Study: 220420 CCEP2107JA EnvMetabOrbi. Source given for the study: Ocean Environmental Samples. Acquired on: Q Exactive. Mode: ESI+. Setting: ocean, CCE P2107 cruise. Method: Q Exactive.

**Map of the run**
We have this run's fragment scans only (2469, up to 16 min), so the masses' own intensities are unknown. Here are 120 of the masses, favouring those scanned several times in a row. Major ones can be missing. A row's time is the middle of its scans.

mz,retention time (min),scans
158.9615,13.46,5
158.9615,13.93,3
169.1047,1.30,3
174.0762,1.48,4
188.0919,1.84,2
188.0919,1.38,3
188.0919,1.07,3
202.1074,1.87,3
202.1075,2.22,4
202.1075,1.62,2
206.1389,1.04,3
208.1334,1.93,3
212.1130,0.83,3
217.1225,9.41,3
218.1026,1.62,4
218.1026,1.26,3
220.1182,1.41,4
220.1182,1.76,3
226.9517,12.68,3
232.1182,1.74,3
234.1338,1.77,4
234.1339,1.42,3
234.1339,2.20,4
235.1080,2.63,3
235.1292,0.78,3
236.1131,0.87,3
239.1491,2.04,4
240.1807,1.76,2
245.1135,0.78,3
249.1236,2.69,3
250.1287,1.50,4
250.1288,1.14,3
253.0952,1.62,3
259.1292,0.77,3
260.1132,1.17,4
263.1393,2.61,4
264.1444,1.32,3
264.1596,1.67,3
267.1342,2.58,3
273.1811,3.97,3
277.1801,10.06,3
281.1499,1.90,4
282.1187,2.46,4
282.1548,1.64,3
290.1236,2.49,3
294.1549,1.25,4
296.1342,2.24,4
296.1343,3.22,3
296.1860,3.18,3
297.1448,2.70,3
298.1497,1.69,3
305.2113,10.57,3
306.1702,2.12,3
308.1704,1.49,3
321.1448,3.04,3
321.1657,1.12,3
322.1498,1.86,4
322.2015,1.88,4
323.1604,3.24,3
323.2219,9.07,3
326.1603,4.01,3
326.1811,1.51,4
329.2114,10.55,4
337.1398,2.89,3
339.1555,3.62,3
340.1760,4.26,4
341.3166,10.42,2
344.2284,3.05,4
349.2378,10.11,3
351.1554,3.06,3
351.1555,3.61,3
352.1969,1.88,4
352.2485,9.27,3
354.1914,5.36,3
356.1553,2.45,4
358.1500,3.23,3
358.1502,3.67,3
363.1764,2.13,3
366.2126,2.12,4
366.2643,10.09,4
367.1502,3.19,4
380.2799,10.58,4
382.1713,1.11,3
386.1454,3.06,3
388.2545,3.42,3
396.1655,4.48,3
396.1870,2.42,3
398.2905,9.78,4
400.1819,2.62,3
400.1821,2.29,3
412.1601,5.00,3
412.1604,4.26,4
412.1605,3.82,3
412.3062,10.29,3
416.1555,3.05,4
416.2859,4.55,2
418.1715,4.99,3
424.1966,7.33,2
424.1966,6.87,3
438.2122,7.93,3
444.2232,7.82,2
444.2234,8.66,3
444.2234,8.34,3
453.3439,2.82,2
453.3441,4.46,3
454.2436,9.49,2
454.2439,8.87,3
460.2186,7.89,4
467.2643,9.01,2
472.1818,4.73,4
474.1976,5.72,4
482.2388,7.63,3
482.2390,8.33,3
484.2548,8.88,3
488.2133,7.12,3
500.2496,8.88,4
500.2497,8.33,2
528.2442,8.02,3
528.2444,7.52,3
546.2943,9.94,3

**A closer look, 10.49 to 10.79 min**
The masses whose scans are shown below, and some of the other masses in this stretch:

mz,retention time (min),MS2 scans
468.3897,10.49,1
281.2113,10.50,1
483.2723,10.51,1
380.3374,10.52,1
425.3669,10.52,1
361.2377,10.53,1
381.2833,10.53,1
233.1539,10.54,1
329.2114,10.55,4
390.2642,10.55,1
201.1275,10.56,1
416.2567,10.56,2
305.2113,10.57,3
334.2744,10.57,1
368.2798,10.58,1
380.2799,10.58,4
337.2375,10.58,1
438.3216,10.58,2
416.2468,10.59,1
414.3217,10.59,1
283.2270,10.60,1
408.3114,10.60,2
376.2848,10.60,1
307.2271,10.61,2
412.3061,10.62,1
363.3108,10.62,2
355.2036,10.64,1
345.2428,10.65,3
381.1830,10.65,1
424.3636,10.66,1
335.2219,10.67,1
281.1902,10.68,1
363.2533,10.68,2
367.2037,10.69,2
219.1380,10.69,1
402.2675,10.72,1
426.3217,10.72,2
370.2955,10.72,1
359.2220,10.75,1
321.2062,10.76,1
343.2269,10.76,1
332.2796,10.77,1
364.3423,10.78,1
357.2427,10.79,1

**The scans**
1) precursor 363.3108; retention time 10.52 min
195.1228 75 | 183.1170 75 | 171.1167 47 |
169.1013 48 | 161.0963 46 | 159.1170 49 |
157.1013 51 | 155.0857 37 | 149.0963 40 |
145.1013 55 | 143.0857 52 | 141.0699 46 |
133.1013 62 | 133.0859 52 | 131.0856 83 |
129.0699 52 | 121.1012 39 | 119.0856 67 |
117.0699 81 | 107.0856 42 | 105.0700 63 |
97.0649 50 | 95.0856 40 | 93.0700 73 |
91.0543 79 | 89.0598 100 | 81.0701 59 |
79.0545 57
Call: The ion is C20H43O5+. Another ion of the same compound would help confirm this. Estimated probability 0.97.
Fragment ions: 79.0545: C6H7+ | 81.0701: C6H9+ | 91.0543: C7H7+ | 93.0700: C7H9+ | 95.0856: C7H11+ | 97.0649: C6H9O+ | 105.0700: C8H9+ | 107.0856: C8H11+ | 117.0699: C9H9+ | 119.0856: C9H11+ | 121.1012: C9H13+ | 131.0856: C10H11+ | 133.1013: C10H13+ | 145.1013: C11H13+ | 149.0963: C10H13O+ | 159.1170: C12H15+ | 195.1228: C8H19O5+

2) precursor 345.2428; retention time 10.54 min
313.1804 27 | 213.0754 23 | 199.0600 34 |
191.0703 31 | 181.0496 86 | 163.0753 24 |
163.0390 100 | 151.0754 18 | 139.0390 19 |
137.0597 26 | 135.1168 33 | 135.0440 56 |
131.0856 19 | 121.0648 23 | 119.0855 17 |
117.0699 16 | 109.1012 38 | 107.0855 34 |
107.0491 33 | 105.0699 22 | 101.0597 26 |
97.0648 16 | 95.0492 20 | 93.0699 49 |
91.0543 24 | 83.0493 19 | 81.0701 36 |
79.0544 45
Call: The ion is C22H33O3+. Estimated probability 1.00.
Fragment ions: 79.0544: C6H7+ | 81.0701: C6H9+ | 83.0493: C5H7O+ | 91.0543: C7H7+ | 93.0699: C7H9+ | 95.0492: C6H7O+ | 97.0648: C6H9O+ | 101.0597: C5H9O2+ | 105.0699: C8H9+ | 107.0491: C7H7O+ | 107.0855: C8H11+ | 109.1012: C8H13+ | 117.0699: C9H9+ | 119.0855: C9H11+ | 121.0648: C8H9O+ | 131.0856: C10H11+ | 135.0440: C8H7O2+ | 135.1168: C10H15+ | 137.0597: C8H9O2+ | 139.0390: C7H7O3+ | 151.0754: C9H11O2+ | 163.0390: C9H7O3+ | 163.0753: C10H11O2+ | 191.0703: C11H11O3+

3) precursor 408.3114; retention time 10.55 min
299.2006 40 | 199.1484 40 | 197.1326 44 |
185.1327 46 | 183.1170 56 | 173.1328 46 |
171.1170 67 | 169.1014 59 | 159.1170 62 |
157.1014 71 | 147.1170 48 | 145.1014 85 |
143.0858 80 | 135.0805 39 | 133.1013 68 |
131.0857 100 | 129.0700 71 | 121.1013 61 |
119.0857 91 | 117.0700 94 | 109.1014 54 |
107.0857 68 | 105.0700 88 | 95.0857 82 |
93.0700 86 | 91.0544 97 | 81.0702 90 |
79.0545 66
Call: Likely formula C24H38O4 ([M+NH4]+, ion C24H42NO4+). Estimated probability 0.92.
Fragment ions: 79.0545: C6H7+ | 81.0702: C6H9+ | 91.0544: C7H7+ | 93.0700: C7H9+ | 95.0857: C7H11+ | 105.0700: C8H9+ | 107.0857: C8H11+ | 109.1014: C8H13+ | 117.0700: C9H9+ | 119.0857: C9H11+ | 121.1013: C9H13+ | 129.0700: C10H9+ | 131.0857: C10H11+ | 133.1013: C10H13+ | 135.0805: C9H11O+ | 143.0858: C11H11+ | 145.1014: C11H13+ | 147.1170: C11H15+ | 157.1014: C12H13+ | 159.1170: C12H15+ | 169.1014: C13H13+ | 171.1170: C13H15+ | 173.1328: C13H17+ | 183.1170: C14H15+ | 185.1327: C14H17+ | 197.1326: C15H17+ | 199.1484: C15H19+

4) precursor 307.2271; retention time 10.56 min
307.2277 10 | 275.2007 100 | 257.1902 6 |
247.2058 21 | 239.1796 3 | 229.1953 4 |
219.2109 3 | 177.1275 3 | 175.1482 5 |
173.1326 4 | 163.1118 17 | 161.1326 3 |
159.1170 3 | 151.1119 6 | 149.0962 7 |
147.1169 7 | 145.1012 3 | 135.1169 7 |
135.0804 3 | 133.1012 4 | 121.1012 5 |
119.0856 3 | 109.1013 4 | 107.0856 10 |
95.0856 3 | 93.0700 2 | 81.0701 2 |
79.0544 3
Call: Likely formula C19H30O3 ([M+H]+, ion C19H31O3+). Estimated probability 0.92.
Fragment ions: 107.0856: C8H11+ | 121.1012: C9H13+ | 135.1169: C10H15+ | 147.1169: C11H15+ | 149.0962: C10H13O+ | 151.1119: C10H15O+ | 163.1118: C11H15O+ | 175.1482: C13H19+ | 247.2058: C17H27O+ (C2H4O2 lost) | 257.1902: C18H25O+ | 275.2007: C18H27O2+ (CH4O lost) | 307.2277: precursor

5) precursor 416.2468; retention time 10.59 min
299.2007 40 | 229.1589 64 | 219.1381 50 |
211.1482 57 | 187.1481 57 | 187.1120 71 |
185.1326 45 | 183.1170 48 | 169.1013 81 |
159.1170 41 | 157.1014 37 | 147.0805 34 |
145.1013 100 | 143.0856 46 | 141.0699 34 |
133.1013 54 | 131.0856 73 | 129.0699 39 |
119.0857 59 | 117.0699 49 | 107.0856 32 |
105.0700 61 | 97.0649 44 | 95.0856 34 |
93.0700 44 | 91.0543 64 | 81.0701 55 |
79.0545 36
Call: Likely formula C21H34O5S ([M+NH4]+, ion C21H38NO5S+). Estimated probability 0.74.
Fragment ions: 79.0545: C6H7+ | 81.0701: C6H9+ | 91.0543: C7H7+ | 93.0700: C7H9+ | 95.0856: C7H11+ | 97.0649: C6H9O+ | 105.0700: C8H9+ | 107.0856: C8H11+ | 117.0699: C9H9+ | 119.0857: C9H11+ | 129.0699: C10H9+ | 131.0856: C10H11+ | 133.1013: C10H13+ | 141.0699: C11H9+ | 143.0856: C11H11+ | 145.1013: C11H13+ | 147.0805: C10H11O+ | 157.1014: C12H13+ | 159.1170: C12H15+ | 169.1013: C13H13+ | 183.1170: C14H15+ | 185.1326: C14H17+ | 187.1120: C13H15O+ | 187.1481: C14H19+ | 211.1482: C16H19+ | 219.1381: C14H19O2+ | 299.2007: C20H27O2+

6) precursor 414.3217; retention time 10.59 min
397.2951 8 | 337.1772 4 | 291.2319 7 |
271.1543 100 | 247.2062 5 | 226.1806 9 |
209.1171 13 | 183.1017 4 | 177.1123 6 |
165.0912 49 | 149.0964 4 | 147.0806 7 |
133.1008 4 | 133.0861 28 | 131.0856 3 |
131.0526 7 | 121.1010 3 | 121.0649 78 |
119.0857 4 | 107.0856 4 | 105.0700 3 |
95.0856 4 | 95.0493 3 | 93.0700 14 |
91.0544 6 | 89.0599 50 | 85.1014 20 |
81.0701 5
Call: Likely formula C23H40O5 ([M+NH4]+, ion C23H44NO5+). Estimated probability 0.98.
Fragment ions: 81.0701: C6H9+ | 85.1014: C6H13+ | 91.0544: C7H7+ | 93.0700: C7H9+ | 95.0856: C7H11+ | 107.0856: C8H11+ | 119.0857: C9H11+ | 121.0649: C8H9O+ | 133.1008: C10H13+ | 147.0806: C10H11O+ | 165.0912: C10H13O2+ | 209.1171: C12H17O3+ | 226.1806: C13H24NO2+ | 271.1543: C14H23O5+ | 397.2951: C23H41O5+ (NH3 lost)

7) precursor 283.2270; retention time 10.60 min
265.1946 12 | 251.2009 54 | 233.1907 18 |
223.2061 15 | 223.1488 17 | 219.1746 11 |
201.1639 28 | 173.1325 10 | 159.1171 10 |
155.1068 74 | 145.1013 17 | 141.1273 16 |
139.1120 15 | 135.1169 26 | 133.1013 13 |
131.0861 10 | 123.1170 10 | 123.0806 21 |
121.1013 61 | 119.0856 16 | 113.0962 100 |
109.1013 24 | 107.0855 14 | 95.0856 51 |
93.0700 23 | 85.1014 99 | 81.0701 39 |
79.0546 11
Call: Tentatively the lipid FA 16:2;O methyl ester (C17H30O3, [M+H]+). Estimated probability 0.59.
Fragment ions: 79.0546: C6H7+ | 81.0701: C6H9+ | 85.1014: C6H13+ | 93.0700: C7H9+ | 95.0856: C7H11+ | 107.0855: C8H11+ | 109.1013: C8H13+ | 113.0962: C7H13O+ | 119.0856: C9H11+ | 121.1013: C9H13+ | 123.0806: C8H11O+ | 123.1170: C9H15+ | 131.0861: C10H11+ | 133.1013: C10H13+ | 135.1169: C10H15+ | 139.1120: C9H15O+ | 141.1273: C9H17O+ | 145.1013: C11H13+ | 155.1068: C9H15O2+ | 201.1639: C15H21+ | 219.1746: C15H23O+ | 223.2061: C15H27O+ (C2H4O2 lost) | 233.1907: C16H25O+ | 251.2009: C16H27O2+ (CH4O lost)

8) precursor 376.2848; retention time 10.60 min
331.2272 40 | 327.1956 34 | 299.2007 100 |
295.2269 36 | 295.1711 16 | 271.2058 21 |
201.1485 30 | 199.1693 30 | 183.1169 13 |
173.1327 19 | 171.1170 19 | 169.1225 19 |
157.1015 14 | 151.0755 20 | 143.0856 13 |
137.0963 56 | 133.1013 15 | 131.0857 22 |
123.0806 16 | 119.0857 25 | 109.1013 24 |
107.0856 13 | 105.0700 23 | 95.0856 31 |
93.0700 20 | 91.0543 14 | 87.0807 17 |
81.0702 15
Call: Ion formula probably C23H38NO3+. Estimated probability 0.88.
Fragment ions: 81.0702: C6H9+ | 87.0807: C5H11O+ | 91.0543: C7H7+ | 93.0700: C7H9+ | 95.0856: C7H11+ | 105.0700: C8H9+ | 107.0856: C8H11+ | 109.1013: C8H13+ | 119.0857: C9H11+ | 123.0806: C8H11O+ | 131.0857: C10H11+ | 133.1013: C10H13+ | 137.0963: C9H13O+ | 143.0856: C11H11+ | 151.0755: C9H11O2+ | 157.1015: C12H13+ | 169.1225: C10H17O2+ | 171.1170: C13H15+ | 173.1327: C13H17+ | 183.1169: C14H15+ | 199.1693: C12H23O2+ | 201.1485: C11H21O3+ | 271.2058: C19H27O+ | 295.2269: C18H31O3+ (C5H7N lost) | 299.2007: C20H27O2+ | 331.2272: C21H31O3+ (C2H7N lost)

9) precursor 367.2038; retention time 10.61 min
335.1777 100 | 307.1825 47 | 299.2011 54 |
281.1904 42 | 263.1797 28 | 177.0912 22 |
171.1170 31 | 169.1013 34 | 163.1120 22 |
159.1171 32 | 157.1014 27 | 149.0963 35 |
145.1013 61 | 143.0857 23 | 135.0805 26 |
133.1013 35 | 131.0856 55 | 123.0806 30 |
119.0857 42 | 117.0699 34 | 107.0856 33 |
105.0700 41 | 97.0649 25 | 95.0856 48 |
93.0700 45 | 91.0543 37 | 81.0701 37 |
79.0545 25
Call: Ion formula probably C22H32KO2+. Another ion of the same compound would help confirm this. Estimated probability 0.72.
Fragment ions: 79.0545: C6H7+ | 81.0701: C6H9+ | 91.0543: C7H7+ | 93.0700: C7H9+ | 95.0856: C7H11+ | 97.0649: C6H9O+ | 105.0700: C8H9+ | 107.0856: C8H11+ | 117.0699: C9H9+ | 119.0857: C9H11+ | 123.0806: C8H11O+ | 131.0856: C10H11+ | 133.1013: C10H13+ | 135.0805: C9H11O+ | 143.0857: C11H11+ | 145.1013: C11H13+ | 149.0963: C10H13O+ | 157.1014: C12H13+ | 159.1171: C12H15+ | 163.1120: C11H15O+ | 169.1013: C13H13+ | 171.1170: C13H15+ | 177.0912: C11H13O2+ | 263.1797: C20H23+ | 281.1904: C20H25O+ | 299.2011: C20H27O2+ (C2H5K lost) | 307.1825: C20H28K+ (C2H4O2 lost) | 335.1777: C21H28KO+ (CH4O lost)

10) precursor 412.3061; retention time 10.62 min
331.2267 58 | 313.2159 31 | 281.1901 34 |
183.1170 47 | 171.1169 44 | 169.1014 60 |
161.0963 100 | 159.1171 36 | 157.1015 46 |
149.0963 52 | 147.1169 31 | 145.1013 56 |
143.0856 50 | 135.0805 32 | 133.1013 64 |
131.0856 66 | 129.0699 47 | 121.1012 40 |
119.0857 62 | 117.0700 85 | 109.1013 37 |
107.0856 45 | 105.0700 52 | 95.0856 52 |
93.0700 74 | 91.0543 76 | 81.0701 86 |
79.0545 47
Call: The ion is C23H42NO5+. Estimated probability 0.97.
Fragment ions: 79.0545: C6H7+ | 81.0701: C6H9+ | 91.0543: C7H7+ | 93.0700: C7H9+ | 95.0856: C7H11+ | 105.0700: C8H9+ | 107.0856: C8H11+ | 109.1013: C8H13+ | 117.0700: C9H9+ | 119.0857: C9H11+ | 121.1012: C9H13+ | 129.0699: C10H9+ | 131.0856: C10H11+ | 133.1013: C10H13+ | 135.0805: C9H11O+ | 143.0856: C11H11+ | 145.1013: C11H13+ | 147.1169: C11H15+ | 149.0963: C10H13O+ | 157.1015: C12H13+ | 159.1171: C12H15+ | 161.0963: C11H13O+ | 169.1014: C13H13+ | 171.1169: C13H15+ | 183.1170: C14H15+ | 281.1901: C20H25O+ | 313.2159: C21H29O2+ | 331.2267: C21H31O3+

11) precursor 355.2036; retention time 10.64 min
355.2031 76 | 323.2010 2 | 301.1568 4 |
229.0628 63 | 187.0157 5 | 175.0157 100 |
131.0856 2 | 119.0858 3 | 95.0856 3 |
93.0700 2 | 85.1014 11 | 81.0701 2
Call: Likely formula C19H31O4P ([M+H]+, ion C19H32O4P+). Estimated probability 0.93. Likely class: Organic phosphoric acids and derivatives.
Fragment ions: 85.1014: C6H13+ | 175.0157: C6H8O4P+ | 187.0157: C7H8O4P+ | 229.0628: C10H14O4P+ | 301.1568: C15H26O4P+ (C4H6 lost) | 355.2031: precursor

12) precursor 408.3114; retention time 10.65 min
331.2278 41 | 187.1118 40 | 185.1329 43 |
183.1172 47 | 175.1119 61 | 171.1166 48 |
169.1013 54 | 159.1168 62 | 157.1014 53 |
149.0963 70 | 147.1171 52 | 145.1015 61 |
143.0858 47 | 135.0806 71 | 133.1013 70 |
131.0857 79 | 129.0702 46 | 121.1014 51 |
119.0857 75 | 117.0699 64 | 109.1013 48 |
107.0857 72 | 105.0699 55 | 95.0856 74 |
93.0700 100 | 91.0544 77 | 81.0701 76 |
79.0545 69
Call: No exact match. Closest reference: 7-hydroxy-1,4a-dimethyl-9-oxo-7-propan-2-yl-2,3,4,4b,5,6,10,10a-octahydrophenanthrene-1-carboxylic acid, CC(C)C1(O)C=C2C(=O)CC3C(C)(C(=O)O)CCCC3(C)C2CC1 ([M+NH4]+ 352.2482), shifted by +56.0626 (+C4H8). Ion C24H42NO4+, neutral C24H38O4. The link is tentative.
Fragment ions: 79.0545: C6H7+ | 81.0701: C6H9+ | 91.0544: C7H7+ | 93.0700: C7H9+ | 95.0856: C7H11+ | 105.0699: C8H9+ | 107.0857: C8H11+ | 109.1013: C8H13+ | 117.0699: C9H9+ | 119.0857: C9H11+ | 121.1014: C9H13+ | 129.0702: C10H9+ | 131.0857: C10H11+ | 133.1013: C10H13+ | 135.0806: C9H11O+ | 143.0858: C11H11+ | 145.1015: C11H13+ | 147.1171: C11H15+ | 149.0963: C10H13O+ | 157.1014: C12H13+ | 159.1168: C12H15+ | 169.1013: C13H13+ | 171.1166: C13H15+ | 175.1119: C12H15O+ | 183.1172: C14H15+ | 185.1329: C14H17+

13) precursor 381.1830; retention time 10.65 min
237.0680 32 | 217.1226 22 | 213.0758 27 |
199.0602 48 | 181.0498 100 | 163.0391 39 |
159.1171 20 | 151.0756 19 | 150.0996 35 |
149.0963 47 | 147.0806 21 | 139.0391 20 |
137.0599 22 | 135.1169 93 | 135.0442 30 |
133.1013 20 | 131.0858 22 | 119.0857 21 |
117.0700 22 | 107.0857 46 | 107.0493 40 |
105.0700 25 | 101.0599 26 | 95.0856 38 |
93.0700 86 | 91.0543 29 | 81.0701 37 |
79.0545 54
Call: Small ions: 159.1171 C12H15+, 151.0756 C9H11O2+, 149.0963 C10H13O+, 139.0391 C7H7O3+, 137.0599 C8H9O2+, 135.1169 C10H15+, 133.1013 C10H13+, 131.0858 C10H11+, 119.0857 C9H11+, 117.0700 C9H9+, 107.0857 C8H11+, 107.0493 C7H7O+, 105.0700 C8H9+, 101.0599 C5H9O2+, 95.0856 C7H11+, 93.0700 C7H9+, 91.0543 C7H7+, 81.0701 C6H9+, 79.0545 C6H7+. Candidate ion formulas, none certain: C20H30O5P+, score 0.19. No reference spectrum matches.

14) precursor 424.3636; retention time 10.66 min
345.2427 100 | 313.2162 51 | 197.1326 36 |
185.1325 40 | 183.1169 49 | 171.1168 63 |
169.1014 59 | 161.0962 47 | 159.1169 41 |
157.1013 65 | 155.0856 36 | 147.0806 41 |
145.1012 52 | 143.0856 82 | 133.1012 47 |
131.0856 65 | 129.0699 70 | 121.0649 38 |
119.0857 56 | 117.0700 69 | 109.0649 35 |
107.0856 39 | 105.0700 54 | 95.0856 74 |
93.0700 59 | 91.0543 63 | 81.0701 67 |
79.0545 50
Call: Ion formula probably C22H50NO6+. Estimated probability 0.88. Likely class: Organooxygen compounds. This scan alone may not settle the call.
Fragment ions: 79.0545: C6H7+ | 81.0701: C6H9+ | 91.0543: C7H7+ | 93.0700: C7H9+ | 95.0856: C7H11+ | 105.0700: C8H9+ | 107.0856: C8H11+ | 109.0649: C7H9O+ | 117.0700: C9H9+ | 119.0857: C9H11+ | 121.0649: C8H9O+ | 129.0699: C10H9+ | 131.0856: C10H11+ | 133.1012: C10H13+ | 143.0856: C11H11+ | 145.1012: C11H13+ | 147.0806: C10H11O+ | 157.1013: C12H13+ | 159.1169: C12H15+ | 161.0962: C11H13O+ | 171.1168: C13H15+ | 185.1325: C14H17+

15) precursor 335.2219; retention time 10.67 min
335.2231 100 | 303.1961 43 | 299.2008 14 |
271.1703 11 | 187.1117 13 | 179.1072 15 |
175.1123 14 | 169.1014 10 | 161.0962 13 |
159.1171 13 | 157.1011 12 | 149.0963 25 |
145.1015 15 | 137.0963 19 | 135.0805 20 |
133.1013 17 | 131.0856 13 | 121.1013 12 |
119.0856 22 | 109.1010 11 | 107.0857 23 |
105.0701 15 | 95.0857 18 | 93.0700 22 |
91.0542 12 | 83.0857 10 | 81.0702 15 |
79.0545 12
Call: The ion is C20H31O4+. Estimated probability 1.00.
Fragment ions: 79.0545: C6H7+ | 81.0702: C6H9+ | 83.0857: C6H11+ | 91.0542: C7H7+ | 93.0700: C7H9+ | 95.0857: C7H11+ | 105.0701: C8H9+ | 107.0857: C8H11+ | 109.1010: C8H13+ | 119.0856: C9H11+ | 121.1013: C9H13+ | 131.0856: C10H11+ | 133.1013: C10H13+ | 135.0805: C9H11O+ | 137.0963: C9H13O+ | 145.1015: C11H13+ | 149.0963: C10H13O+ | 157.1011: C12H13+ | 159.1171: C12H15+ | 161.0962: C11H13O+ | 169.1014: C13H13+ | 175.1123: C12H15O+ | 179.1072: C11H15O2+ | 187.1117: C13H15O+ | 271.1703: C18H23O2+ | 299.2008: C20H27O2+ (2 H2O lost) | 303.1961: C19H27O3+ (CH4O lost) | 335.2231: precursor

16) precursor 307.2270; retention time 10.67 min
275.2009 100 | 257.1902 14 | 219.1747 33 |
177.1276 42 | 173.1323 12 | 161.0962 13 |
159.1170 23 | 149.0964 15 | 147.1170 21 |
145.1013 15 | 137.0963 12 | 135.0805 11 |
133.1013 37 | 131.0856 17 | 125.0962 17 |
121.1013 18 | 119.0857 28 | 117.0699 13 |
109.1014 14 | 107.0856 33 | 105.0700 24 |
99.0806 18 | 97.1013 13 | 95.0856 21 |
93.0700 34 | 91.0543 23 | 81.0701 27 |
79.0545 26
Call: The ion is C19H31O3+. Estimated probability 1.00.
Fragment ions: 79.0545: C6H7+ | 81.0701: C6H9+ | 91.0543: C7H7+ | 93.0700: C7H9+ | 95.0856: C7H11+ | 97.1013: C7H13+ | 99.0806: C6H11O+ | 105.0700: C8H9+ | 107.0856: C8H11+ | 109.1014: C8H13+ | 117.0699: C9H9+ | 119.0857: C9H11+ | 121.1013: C9H13+ | 125.0962: C8H13O+ | 131.0856: C10H11+ | 133.1013: C10H13+ | 135.0805: C9H11O+ | 137.0963: C9H13O+ | 145.1013: C11H13+ | 147.1170: C11H15+ | 149.0964: C10H13O+ | 159.1170: C12H15+ | 161.0962: C11H13O+ | 173.1323: C13H17+ | 177.1276: C12H17O+ | 219.1747: C15H23O+ (C4H8O2 lost) | 257.1902: C18H25O+ | 275.2009: C18H27O2+ (CH4O lost)

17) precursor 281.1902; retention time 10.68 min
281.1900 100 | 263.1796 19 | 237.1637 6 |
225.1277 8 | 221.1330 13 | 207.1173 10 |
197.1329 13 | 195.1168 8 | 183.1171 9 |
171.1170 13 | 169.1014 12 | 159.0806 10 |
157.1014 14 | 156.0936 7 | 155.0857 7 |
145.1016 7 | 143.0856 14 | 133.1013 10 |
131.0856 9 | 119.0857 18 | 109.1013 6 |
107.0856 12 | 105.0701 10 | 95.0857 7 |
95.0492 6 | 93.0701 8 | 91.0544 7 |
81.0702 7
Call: The ion is C20H25O+. Estimated probability 1.00.
Fragment ions: 81.0702: C6H9+ | 91.0544: C7H7+ | 93.0701: C7H9+ | 95.0492: C6H7O+ | 95.0857: C7H11+ | 105.0701: C8H9+ | 107.0856: C8H11+ | 109.1013: C8H13+ | 119.0857: C9H11+ | 131.0856: C10H11+ | 133.1013: C10H13+ | 143.0856: C11H11+ | 145.1016: C11H13+ | 155.0857: C12H11+ | 156.0936: C12H12+• | 157.1014: C12H13+ | 159.0806: C11H11O+ | 169.1014: C13H13+ | 171.1170: C13H15+ | 183.1171: C14H15+ (C6H10O lost) | 195.1168: C15H15+ (C5H10O lost) | 197.1329: C15H17+ (C5H8O lost) | 207.1173: C16H15+ (C4H10O lost) | 221.1330: C17H17+ (C3H8O lost) | 225.1277: C16H17O+ (C4H8 lost) | 237.1637: C18H21+ (C2H4O lost) | 263.1796: C20H23+ (H2O lost) | 281.1900: precursor

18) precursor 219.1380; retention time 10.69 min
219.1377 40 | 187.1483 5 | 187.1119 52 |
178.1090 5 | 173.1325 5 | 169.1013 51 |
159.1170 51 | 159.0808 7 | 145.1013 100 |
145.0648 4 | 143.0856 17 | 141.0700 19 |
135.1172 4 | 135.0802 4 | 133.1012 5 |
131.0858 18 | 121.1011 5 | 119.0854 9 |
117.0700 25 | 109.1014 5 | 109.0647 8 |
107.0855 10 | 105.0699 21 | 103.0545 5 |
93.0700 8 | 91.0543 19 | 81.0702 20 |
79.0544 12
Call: The ion is C14H19O2+. Estimated probability 1.00.
Fragment ions: 79.0544: C6H7+ | 81.0702: C6H9+ | 91.0543: C7H7+ | 93.0700: C7H9+ | 103.0545: C8H7+ | 105.0699: C8H9+ | 107.0855: C8H11+ | 109.0647: C7H9O+ | 109.1014: C8H13+ | 117.0700: C9H9+ | 119.0854: C9H11+ | 121.1011: C9H13+ (C5H6O2 lost) | 131.0858: C10H11+ (C4H8O2 lost) | 133.1012: C10H13+ (C4H6O2 lost) | 135.1172: C10H15+ (C4H4O2 lost) | 141.0700: C11H9+ | 143.0856: C11H11+ (C3H8O2 lost) | 145.1013: C11H13+ (C3H6O2 lost) | 159.0808: C11H11O+ (C3H8O lost) | 159.1170: C12H15+ (C2H4O2 lost) | 169.1013: C13H13+ | 173.1325: C13H17+ (CH2O2 lost) | 187.1119: C13H15O+ (CH4O lost) | 219.1377: precursor

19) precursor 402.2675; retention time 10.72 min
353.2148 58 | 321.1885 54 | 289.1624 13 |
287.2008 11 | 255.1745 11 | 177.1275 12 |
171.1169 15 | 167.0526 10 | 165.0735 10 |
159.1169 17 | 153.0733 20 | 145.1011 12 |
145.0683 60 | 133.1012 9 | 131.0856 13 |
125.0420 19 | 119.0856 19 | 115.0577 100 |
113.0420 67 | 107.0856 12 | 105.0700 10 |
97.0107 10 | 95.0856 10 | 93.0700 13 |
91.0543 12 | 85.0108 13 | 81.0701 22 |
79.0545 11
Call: The ion is C21H40NO4S+. Estimated probability 0.97.
Fragment ions: 79.0545: C6H7+ | 81.0701: C6H9+ | 85.0108: C4H5S+ | 91.0543: C7H7+ | 93.0700: C7H9+ | 95.0856: C7H11+ | 97.0107: C5H5S+ | 105.0700: C8H9+ | 107.0856: C8H11+ | 113.0420: C6H9S+ | 115.0577: C6H11S+ | 119.0856: C9H11+ | 125.0420: C7H9S+ | 131.0856: C10H11+ | 133.1012: C10H13+ | 145.0683: C7H13OS+ | 145.1011: C11H13+ | 153.0733: C9H13S+ | 159.1169: C12H15+ | 165.0735: C10H13S+ | 167.0526: C9H11OS+ | 171.1169: C13H15+ | 177.1275: C12H17O+ | 255.1745: C18H23O+ | 287.2008: C19H27O2+ | 289.1624: C18H25OS+ | 321.1885: C19H29O2S+ | 353.2148: C20H33O3S+

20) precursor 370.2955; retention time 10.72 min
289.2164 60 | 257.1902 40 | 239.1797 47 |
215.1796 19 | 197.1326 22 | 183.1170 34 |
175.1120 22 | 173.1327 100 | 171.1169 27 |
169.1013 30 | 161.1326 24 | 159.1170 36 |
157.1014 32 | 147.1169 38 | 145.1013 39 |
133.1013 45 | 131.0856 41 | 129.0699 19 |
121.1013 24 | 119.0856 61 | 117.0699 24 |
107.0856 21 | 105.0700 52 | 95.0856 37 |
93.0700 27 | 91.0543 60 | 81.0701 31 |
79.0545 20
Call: Likely formula C21H36O4 ([M+NH4]+, ion C21H40NO4+). Estimated probability 0.98.
Fragment ions: 79.0545: C6H7+ | 81.0701: C6H9+ | 91.0543: C7H7+ | 93.0700: C7H9+ | 95.0856: C7H11+ | 105.0700: C8H9+ | 107.0856: C8H11+ | 117.0699: C9H9+ | 119.0856: C9H11+ | 121.1013: C9H13+ | 129.0699: C10H9+ | 131.0856: C10H11+ | 133.1013: C10H13+ | 145.1013: C11H13+ | 147.1169: C11H15+ | 157.1014: C12H13+ | 159.1170: C12H15+ | 161.1326: C12H17+ | 169.1013: C13H13+ | 171.1169: C13H15+ | 173.1327: C13H17+ | 175.1120: C12H15O+ | 183.1170: C14H15+ | 197.1326: C15H17+ | 239.1797: C18H23+ | 257.1902: C18H25O+ | 289.2164: C19H29O2+

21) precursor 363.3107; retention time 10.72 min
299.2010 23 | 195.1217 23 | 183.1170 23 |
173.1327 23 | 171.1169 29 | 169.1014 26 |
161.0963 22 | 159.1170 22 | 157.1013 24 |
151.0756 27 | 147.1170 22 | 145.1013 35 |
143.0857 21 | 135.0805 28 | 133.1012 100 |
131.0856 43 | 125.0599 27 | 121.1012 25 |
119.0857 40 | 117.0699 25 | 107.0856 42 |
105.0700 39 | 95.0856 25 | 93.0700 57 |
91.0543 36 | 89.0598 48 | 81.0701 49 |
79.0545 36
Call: [M+H]+ of C20H42O5; a weak lead is 3,6,9,12-Tetraoxatetracosan-1-ol, CCCCCCCCCCCCOCCOCCOCCOCCO or something close to it. Estimated probability 0.55.
Fragment ions: 79.0545: C6H7+ | 81.0701: C6H9+ | 91.0543: C7H7+ | 93.0700: C7H9+ | 95.0856: C7H11+ | 105.0700: C8H9+ | 107.0856: C8H11+ | 117.0699: C9H9+ | 119.0857: C9H11+ | 121.1012: C9H13+ | 125.0599: C7H9O2+ | 131.0856: C10H11+ | 133.1012: C10H13+ | 135.0805: C9H11O+ | 145.1013: C11H13+ | 147.1170: C11H15+ | 159.1170: C12H15+ | 173.1327: C13H17+

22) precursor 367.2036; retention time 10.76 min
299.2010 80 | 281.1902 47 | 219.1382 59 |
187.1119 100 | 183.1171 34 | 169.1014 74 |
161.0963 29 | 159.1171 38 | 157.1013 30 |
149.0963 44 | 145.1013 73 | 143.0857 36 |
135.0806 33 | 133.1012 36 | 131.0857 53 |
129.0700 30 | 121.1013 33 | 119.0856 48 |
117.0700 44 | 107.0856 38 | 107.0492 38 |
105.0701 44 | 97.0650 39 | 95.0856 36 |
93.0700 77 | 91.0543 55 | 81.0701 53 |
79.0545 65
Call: Small ions: 169.1014 C13H13+, 159.1171 C12H15+, 157.1013 C12H13+, 149.0963 C10H13O+, 145.1013 C11H13+, 143.0857 C11H11+, 135.0806 C9H11O+, 133.1012 C10H13+, 131.0857 C10H11+, 129.0700 C10H9+, 121.1013 C9H13+, 119.0856 C9H11+, 117.0700 C9H9+, 107.0856 C8H11+, 107.0492 C7H7O+, 105.0701 C8H9+, 97.0650 C6H9O+, 95.0856 C7H11+, 93.0700 C7H9+, 91.0543 C7H7+, 81.0701 C6H9+, 79.0545 C6H7+. Candidate ion formulas, none certain: C20H32O4P+, score 0.35. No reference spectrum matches.

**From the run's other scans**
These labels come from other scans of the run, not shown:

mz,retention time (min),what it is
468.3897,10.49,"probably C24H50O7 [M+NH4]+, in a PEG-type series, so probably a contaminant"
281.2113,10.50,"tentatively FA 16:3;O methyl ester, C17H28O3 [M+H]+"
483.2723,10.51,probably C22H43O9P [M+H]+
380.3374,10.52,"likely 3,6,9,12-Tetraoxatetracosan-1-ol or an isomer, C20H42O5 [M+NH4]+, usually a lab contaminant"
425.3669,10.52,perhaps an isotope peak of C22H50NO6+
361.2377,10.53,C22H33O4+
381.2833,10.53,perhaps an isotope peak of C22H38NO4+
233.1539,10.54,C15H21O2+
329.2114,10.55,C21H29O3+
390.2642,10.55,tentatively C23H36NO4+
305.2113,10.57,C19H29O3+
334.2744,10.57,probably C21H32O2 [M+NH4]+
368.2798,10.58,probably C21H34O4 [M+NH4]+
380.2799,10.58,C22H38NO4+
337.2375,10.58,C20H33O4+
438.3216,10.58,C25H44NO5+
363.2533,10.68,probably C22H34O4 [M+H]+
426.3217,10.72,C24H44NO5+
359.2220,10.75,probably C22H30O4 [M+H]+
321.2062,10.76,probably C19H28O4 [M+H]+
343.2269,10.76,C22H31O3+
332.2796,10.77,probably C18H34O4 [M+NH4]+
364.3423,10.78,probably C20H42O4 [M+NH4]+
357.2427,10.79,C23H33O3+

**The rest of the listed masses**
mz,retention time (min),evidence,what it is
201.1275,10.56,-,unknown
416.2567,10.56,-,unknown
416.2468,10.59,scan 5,probably C21H34O5S [M+NH4]+
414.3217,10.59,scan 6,probably C23H40O5 [M+NH4]+
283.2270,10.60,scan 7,"tentatively FA 16:2;O methyl ester, C17H30O3 [M+H]+"
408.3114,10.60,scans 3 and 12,probably C24H38O4 [M+NH4]+
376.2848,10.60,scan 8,tentatively C23H38NO3+
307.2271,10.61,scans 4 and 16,probably C19H30O3 [M+H]+
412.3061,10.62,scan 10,C23H42NO5+
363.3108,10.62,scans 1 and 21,"tentatively 3,6,9,12-Tetraoxatetracosan-1-ol or an isomer, C20H42O5 [M+H]+, usually a lab contaminant"
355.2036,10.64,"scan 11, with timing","probably C19H31O4P [M+H]+, though it may just be [M+K]+ of the molecule that gives 334.2744 (C21H32O2)"
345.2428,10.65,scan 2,C22H33O3+
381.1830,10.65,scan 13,unknown
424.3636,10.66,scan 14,"tentatively C22H50NO6+, in a PEG-type series, so probably a contaminant"
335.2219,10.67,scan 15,C20H31O4+
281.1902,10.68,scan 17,C20H25O+
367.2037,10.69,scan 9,tentatively C22H32KO2+
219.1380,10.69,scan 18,C14H19O2+
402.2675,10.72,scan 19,C21H40NO4S+
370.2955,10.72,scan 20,probably C21H36O4 [M+NH4]+